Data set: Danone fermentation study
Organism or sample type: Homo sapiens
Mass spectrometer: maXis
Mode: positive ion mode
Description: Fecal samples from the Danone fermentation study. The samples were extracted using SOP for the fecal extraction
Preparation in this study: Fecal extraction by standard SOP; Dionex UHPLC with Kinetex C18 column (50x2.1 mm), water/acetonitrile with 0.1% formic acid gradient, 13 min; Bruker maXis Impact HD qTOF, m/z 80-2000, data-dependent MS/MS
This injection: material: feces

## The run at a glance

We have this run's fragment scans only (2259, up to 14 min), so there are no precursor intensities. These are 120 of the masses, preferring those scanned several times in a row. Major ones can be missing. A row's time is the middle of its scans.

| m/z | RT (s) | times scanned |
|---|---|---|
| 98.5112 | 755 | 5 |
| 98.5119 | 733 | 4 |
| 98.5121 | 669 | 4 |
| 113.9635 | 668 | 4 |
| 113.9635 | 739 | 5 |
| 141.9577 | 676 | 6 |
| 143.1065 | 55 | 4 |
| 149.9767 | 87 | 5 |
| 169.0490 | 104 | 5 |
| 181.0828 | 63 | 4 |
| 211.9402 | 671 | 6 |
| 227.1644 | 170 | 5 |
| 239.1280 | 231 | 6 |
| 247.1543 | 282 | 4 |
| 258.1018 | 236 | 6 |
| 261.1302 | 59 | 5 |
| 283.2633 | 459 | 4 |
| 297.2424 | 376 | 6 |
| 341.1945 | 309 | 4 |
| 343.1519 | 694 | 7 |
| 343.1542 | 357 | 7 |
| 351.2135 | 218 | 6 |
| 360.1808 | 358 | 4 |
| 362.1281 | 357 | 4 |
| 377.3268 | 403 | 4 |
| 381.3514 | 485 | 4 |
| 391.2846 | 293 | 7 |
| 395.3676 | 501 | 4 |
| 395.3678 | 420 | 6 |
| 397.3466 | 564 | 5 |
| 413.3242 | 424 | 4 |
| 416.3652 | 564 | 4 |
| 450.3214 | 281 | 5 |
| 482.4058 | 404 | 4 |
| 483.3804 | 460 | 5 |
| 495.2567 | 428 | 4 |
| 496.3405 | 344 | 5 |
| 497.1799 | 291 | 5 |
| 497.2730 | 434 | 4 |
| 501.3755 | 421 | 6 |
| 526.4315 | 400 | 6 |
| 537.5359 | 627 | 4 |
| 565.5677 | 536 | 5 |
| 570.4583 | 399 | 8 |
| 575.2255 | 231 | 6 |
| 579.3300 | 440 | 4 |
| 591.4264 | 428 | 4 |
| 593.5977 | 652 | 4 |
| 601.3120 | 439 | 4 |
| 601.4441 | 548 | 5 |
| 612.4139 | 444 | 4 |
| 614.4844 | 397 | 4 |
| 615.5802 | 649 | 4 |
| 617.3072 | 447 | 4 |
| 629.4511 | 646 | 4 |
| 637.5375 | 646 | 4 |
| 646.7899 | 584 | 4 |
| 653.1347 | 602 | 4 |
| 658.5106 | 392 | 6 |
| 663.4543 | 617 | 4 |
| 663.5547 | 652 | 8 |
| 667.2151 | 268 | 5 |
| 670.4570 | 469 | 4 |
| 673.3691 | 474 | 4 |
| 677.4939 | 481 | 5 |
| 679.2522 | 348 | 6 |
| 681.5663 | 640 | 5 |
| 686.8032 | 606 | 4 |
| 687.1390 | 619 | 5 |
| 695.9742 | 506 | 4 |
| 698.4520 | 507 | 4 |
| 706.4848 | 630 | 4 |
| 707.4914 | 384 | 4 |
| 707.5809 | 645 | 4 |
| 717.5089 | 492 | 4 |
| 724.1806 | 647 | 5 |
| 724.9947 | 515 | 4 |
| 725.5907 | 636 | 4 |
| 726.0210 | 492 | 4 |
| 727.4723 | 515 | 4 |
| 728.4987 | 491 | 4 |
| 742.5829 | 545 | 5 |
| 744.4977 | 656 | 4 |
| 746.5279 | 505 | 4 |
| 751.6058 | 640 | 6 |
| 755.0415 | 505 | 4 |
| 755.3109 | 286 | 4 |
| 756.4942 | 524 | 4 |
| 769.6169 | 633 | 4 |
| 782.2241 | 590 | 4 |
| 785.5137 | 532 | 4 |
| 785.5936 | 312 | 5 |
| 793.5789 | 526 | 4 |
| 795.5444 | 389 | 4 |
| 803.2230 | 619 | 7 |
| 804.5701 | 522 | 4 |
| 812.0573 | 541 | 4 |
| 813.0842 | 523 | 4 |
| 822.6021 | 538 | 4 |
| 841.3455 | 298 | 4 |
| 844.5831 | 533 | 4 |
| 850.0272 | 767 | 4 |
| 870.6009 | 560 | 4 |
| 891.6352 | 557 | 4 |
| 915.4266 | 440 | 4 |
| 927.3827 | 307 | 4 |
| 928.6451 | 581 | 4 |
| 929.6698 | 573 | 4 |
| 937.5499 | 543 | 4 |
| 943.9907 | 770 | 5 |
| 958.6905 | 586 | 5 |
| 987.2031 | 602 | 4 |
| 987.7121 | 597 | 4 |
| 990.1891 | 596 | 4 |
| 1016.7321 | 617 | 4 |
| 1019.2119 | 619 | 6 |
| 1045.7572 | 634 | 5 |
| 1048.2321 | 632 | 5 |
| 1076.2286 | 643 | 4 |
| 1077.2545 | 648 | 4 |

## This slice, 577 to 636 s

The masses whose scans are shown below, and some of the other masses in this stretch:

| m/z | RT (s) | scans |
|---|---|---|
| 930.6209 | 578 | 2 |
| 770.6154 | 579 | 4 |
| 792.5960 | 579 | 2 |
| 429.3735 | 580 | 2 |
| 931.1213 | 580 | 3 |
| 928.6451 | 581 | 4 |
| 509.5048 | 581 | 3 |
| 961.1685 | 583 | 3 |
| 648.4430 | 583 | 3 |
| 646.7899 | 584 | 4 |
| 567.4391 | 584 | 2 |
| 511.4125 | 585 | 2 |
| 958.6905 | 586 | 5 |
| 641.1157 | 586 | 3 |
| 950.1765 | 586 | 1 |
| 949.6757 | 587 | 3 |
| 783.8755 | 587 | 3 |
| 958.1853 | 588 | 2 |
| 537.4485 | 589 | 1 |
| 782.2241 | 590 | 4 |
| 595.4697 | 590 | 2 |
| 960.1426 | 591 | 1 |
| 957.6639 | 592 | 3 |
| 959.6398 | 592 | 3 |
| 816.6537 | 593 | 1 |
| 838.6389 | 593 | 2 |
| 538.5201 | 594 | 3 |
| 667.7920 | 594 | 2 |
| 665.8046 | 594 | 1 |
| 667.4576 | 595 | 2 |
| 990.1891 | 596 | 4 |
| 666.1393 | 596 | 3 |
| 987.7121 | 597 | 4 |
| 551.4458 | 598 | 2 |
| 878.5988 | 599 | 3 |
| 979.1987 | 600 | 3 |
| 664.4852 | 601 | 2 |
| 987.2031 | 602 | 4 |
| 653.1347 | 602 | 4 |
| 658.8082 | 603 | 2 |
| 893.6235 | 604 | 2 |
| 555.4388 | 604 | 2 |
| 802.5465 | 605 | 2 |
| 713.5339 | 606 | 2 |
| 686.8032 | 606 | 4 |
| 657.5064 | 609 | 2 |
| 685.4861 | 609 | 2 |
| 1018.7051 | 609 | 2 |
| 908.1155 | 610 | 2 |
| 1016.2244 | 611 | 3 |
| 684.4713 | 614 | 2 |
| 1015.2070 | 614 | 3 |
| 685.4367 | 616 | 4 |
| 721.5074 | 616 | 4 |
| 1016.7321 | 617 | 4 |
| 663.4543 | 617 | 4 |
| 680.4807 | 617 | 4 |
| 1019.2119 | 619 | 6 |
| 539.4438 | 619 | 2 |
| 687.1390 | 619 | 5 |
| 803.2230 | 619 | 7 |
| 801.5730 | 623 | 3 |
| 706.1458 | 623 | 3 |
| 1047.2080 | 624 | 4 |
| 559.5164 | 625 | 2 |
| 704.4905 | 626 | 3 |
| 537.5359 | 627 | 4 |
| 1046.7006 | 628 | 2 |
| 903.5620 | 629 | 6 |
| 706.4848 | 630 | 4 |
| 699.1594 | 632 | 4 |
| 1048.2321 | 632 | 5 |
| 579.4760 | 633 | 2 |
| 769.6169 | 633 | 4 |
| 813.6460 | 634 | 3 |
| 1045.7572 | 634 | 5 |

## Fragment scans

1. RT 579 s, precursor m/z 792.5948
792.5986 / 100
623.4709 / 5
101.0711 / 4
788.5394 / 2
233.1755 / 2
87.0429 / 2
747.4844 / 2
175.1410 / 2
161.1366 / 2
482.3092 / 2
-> Tentative composition C44H83NNaO9+. Another ion of the same compound would help confirm this.

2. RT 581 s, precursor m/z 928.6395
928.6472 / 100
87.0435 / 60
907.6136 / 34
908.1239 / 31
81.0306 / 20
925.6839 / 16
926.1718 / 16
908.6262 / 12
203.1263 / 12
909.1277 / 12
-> Fragments with one fitting formula: 87.0435 C4H7O2+.

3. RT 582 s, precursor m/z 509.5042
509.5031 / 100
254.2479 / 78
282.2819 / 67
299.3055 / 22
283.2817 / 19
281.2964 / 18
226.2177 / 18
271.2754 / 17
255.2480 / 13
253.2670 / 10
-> The ion is C32H65N2O2+. A better scan would help confirm this.

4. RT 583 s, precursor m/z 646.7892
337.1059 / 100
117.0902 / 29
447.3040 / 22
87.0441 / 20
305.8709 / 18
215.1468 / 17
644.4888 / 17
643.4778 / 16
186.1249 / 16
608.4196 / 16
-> Fragments with one fitting formula: 87.0441 C4H7O2+.

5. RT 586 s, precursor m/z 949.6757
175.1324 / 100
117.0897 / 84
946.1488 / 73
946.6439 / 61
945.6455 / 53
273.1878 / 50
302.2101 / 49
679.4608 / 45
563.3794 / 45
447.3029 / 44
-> No confident match or formula.

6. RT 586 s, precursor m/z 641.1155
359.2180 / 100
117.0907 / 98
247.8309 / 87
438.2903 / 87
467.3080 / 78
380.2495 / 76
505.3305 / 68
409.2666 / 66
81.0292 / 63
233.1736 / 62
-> Tentative composition C30H25O16+. A better scan would help confirm this. Much of the strong signal is not assigned to this ion.

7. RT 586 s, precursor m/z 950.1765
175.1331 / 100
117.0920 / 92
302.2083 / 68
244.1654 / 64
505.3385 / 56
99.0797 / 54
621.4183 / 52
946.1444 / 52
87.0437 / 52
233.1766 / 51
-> Fragments with one fitting formula: 87.0437 C4H7O2+.

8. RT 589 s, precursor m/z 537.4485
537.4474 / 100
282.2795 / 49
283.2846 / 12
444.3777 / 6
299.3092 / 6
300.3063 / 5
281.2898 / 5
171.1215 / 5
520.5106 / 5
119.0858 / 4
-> Fragments with one fitting formula: 119.0858 C9H11+.

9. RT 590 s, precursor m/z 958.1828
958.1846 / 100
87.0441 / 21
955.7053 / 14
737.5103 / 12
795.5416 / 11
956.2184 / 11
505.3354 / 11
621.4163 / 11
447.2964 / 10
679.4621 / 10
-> Fragments with one fitting formula: 87.0441 C4H7O2+.

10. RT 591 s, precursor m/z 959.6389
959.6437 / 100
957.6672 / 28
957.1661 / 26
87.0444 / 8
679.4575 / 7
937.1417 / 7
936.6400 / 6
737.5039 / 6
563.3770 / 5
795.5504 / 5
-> Fragments with one fitting formula: 87.0444 C4H7O2+.

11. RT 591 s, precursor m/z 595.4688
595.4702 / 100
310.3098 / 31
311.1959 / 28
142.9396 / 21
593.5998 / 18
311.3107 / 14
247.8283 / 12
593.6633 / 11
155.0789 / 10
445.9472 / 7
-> Tentative composition C39H63O4+. A better scan would help confirm this. Much of the strong signal is not assigned to this ion.

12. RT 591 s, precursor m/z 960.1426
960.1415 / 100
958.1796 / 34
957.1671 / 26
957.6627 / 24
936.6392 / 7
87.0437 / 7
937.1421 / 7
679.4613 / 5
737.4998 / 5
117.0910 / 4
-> Fragments with one fitting formula: 117.0910 C6H13O2+, 87.0437 C4H7O2+.

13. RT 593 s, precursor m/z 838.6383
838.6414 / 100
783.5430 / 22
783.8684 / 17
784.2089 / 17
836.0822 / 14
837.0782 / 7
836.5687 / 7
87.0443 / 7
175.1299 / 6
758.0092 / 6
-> Tentative composition C46H89NNaO10+. Another ion of the same compound would help confirm this.

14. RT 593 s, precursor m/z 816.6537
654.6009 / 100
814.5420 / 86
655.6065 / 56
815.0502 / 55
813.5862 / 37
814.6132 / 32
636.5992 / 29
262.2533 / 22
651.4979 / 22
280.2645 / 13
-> The ion is C46H90NO10+. A better scan would help confirm this.

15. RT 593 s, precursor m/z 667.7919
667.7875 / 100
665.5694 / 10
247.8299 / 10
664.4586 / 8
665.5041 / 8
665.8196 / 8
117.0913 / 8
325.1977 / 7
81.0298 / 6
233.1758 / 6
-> Likely inorganic or metal-containing ion. A better scan would help confirm this. (p = 0.78)

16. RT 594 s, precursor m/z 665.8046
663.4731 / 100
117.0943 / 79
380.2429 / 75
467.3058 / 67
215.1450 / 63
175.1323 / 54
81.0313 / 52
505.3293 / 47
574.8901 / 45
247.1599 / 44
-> Likely inorganic or metal-containing ion. A better scan would help confirm this. (p = 0.61)

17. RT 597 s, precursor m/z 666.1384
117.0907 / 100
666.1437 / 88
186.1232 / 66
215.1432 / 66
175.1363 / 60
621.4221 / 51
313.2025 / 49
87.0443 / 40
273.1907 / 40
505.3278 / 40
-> Likely inorganic or metal-containing ion. A better scan would help confirm this. (p = 0.74)

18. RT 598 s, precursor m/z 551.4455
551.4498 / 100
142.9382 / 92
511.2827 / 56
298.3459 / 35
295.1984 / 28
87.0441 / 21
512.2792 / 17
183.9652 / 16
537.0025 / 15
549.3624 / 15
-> Fragments with one fitting formula: 87.0441 C4H7O2+.

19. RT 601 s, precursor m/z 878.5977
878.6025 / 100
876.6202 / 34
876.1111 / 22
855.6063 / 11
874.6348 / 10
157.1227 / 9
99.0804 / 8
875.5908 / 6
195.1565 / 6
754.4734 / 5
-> Fragments with one fitting formula: 157.1227 C9H17O2+, 99.0804 C6H11O+.

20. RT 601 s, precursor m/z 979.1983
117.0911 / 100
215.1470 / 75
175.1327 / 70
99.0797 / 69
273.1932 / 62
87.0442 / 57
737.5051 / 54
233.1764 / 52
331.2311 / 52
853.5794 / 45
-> Fragments with one fitting formula: 117.0911 C6H13O2+, 87.0442 C4H7O2+.

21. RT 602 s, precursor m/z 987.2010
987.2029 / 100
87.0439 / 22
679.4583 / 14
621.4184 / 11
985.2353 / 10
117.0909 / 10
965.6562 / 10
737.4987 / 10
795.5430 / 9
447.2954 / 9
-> Fragments with one fitting formula: 117.0909 C6H13O2+, 87.0439 C4H7O2+.

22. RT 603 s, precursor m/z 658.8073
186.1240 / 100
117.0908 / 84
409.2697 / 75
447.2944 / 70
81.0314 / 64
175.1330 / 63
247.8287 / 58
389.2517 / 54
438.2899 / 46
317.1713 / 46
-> Fragments with one fitting formula: 117.0908 C6H13O2+.

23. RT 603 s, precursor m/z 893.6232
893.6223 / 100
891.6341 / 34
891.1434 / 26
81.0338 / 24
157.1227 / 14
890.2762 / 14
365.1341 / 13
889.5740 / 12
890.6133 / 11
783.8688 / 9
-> Fragments with one fitting formula: 157.1227 C9H17O2+, 81.0338 C5H5O+.

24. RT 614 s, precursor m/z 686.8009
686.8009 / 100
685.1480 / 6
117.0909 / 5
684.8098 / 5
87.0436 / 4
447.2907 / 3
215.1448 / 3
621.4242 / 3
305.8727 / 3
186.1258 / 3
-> Fragments with one fitting formula: 117.0909 C6H13O2+, 87.0436 C4H7O2+.

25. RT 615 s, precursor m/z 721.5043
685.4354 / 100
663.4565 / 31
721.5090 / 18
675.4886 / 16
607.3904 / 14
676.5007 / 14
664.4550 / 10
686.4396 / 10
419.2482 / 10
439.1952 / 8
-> Tentative composition C44H70N2O4P+. Another ion of the same compound would help confirm this.

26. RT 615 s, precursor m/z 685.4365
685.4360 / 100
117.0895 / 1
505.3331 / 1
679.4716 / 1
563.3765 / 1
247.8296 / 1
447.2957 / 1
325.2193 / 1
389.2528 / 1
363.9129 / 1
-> Tentative composition C42H63NaO4P+. Another ion of the same compound would help confirm this.

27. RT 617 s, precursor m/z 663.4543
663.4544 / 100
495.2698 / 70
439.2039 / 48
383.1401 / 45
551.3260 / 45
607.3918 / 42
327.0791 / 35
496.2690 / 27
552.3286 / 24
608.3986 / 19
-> Putatively Tris(2,4-di-tert-butylphenyl)phosphate (C42H63O4P, [M+H]+): CC(C)(C)c1ccc(OP(=O)(Oc2ccc(C(C)(C)C)cc2C(C)(C)C)Oc2ccc(C(C)(C)C)cc2C(C)(C)C)c(C(C)(C)C)c1.
Fragment ions: 383.1401 C22H24O4P+; 439.2039 C26H32O4P+; 551.3260 C34H48O4P+; 607.3918 C38H56O4P+; 608.3986 C38H57O4P+•; 663.4544 C42H64O4P+ precursor

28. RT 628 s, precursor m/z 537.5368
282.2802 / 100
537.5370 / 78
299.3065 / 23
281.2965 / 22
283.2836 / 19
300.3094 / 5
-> The ion is C34H69N2O2+.

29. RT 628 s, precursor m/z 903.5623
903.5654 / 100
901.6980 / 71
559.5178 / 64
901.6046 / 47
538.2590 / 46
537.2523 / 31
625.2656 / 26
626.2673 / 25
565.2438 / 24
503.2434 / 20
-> Tentative composition C55H75N4O7+. The call may need more than this one scan.

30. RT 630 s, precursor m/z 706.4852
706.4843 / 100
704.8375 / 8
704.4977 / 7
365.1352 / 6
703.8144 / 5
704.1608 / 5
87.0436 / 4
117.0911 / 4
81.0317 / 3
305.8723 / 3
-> Fragments with one fitting formula: 117.0911 C6H13O2+, 87.0436 C4H7O2+.

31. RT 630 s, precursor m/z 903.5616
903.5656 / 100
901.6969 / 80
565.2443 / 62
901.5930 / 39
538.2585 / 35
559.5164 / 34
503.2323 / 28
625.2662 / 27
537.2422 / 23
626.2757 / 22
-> Tentative composition C55H75N4O7+.

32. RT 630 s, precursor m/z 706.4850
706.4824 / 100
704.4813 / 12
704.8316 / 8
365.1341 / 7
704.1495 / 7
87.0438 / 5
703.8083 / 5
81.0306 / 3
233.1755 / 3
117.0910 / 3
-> Fragments with one fitting formula: 117.0910 C6H13O2+, 87.0438 C4H7O2+.

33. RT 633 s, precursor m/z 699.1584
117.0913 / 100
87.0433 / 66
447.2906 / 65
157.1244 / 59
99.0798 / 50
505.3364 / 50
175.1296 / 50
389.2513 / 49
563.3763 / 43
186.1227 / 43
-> Fragments with one fitting formula: 117.0913 C6H13O2+, 87.0433 C4H7O2+.

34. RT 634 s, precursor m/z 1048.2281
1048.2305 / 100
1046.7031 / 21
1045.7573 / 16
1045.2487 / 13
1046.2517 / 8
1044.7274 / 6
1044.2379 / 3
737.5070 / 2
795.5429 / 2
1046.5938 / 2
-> No confident match or formula.

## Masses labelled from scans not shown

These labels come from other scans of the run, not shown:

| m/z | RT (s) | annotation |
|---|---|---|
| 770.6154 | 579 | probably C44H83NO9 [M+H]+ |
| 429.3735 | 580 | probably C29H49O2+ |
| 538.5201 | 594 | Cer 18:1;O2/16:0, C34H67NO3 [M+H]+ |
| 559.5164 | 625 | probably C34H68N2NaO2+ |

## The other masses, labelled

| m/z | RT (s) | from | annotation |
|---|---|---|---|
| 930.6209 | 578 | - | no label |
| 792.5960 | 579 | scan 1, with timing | probably [M+Na]+ of the molecule that gives 770.6154 (C44H83NO9) |
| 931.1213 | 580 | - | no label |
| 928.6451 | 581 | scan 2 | no label |
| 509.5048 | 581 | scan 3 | probably C32H65N2O2+ |
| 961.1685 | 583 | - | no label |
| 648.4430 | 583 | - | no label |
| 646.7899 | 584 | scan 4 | no label |
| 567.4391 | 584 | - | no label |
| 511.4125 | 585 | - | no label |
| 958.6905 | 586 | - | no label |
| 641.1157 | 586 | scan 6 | tentatively C30H25O16+ (the spectrum may be mixed) |
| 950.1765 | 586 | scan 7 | no label |
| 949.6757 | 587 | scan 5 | no label |
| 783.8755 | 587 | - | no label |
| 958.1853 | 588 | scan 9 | no label |
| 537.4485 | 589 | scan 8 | no label |
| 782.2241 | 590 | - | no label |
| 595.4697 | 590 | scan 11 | tentatively C39H63O4+ (the spectrum may be mixed) |
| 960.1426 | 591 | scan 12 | no label |
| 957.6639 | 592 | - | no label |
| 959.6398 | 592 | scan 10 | no label |
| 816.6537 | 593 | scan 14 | probably C46H90NO10+ |
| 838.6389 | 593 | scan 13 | tentatively C46H89NNaO10+ |
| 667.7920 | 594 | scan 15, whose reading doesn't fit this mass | no label |
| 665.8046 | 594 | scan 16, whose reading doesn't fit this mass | no label |
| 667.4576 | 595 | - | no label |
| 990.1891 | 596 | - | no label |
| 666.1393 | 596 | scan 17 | probably an inorganic or metal-containing ion |
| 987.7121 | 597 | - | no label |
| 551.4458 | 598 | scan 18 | no label |
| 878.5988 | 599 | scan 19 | no label |
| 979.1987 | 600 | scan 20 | no label |
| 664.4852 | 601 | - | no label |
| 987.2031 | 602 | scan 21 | no label |
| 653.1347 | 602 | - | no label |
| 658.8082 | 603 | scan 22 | no label |
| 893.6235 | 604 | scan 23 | no label |
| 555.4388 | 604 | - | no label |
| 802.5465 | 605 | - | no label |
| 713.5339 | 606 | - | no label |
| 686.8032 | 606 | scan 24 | no label |
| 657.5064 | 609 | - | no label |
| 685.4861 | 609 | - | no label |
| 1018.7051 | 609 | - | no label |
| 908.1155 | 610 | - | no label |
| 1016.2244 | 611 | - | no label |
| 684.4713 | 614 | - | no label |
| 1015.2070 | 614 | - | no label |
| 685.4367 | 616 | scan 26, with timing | probably [M+Na]+ of the molecule that gives 663.4543 (putatively Tris(2,4-di-tert-butylphenyl)phosphate), usually a lab contaminant |
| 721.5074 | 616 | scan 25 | tentatively C44H70N2O4P+ |
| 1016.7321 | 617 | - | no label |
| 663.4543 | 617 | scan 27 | putatively Tris(2,4-di-tert-butylphenyl)phosphate, C42H63O4P [M+H]+, usually a lab contaminant |
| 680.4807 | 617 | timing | probably [M+NH4]+ of the molecule that gives 663.4543 (putatively Tris(2,4-di-tert-butylphenyl)phosphate), usually a lab contaminant |
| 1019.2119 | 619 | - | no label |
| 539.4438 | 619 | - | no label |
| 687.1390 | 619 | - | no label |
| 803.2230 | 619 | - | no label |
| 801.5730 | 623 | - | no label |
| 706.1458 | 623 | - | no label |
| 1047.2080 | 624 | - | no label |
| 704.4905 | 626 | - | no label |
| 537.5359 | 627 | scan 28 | probably C34H69N2O2+ |
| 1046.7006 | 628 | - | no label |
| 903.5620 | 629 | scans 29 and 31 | tentatively C55H75N4O7+ |
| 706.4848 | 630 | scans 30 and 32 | no label |
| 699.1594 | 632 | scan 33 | no label |
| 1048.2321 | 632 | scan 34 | no label |
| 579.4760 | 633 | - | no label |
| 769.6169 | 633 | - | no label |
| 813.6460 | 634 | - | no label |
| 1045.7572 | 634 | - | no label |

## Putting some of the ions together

- At 579 s, 2 masses probably come from one molecule, C44H83NO9: 770.6154 [M+H]+ and 792.5960 [M+Na]+.
- At 617 s, 3 masses probably come from one molecule, putatively Tris(2,4-di-tert-butylphenyl)phosphate (C42H63O4P), usually a lab contaminant: 663.4543 [M+H]+, 685.4367 [M+Na]+ and 680.4807 [M+NH4]+.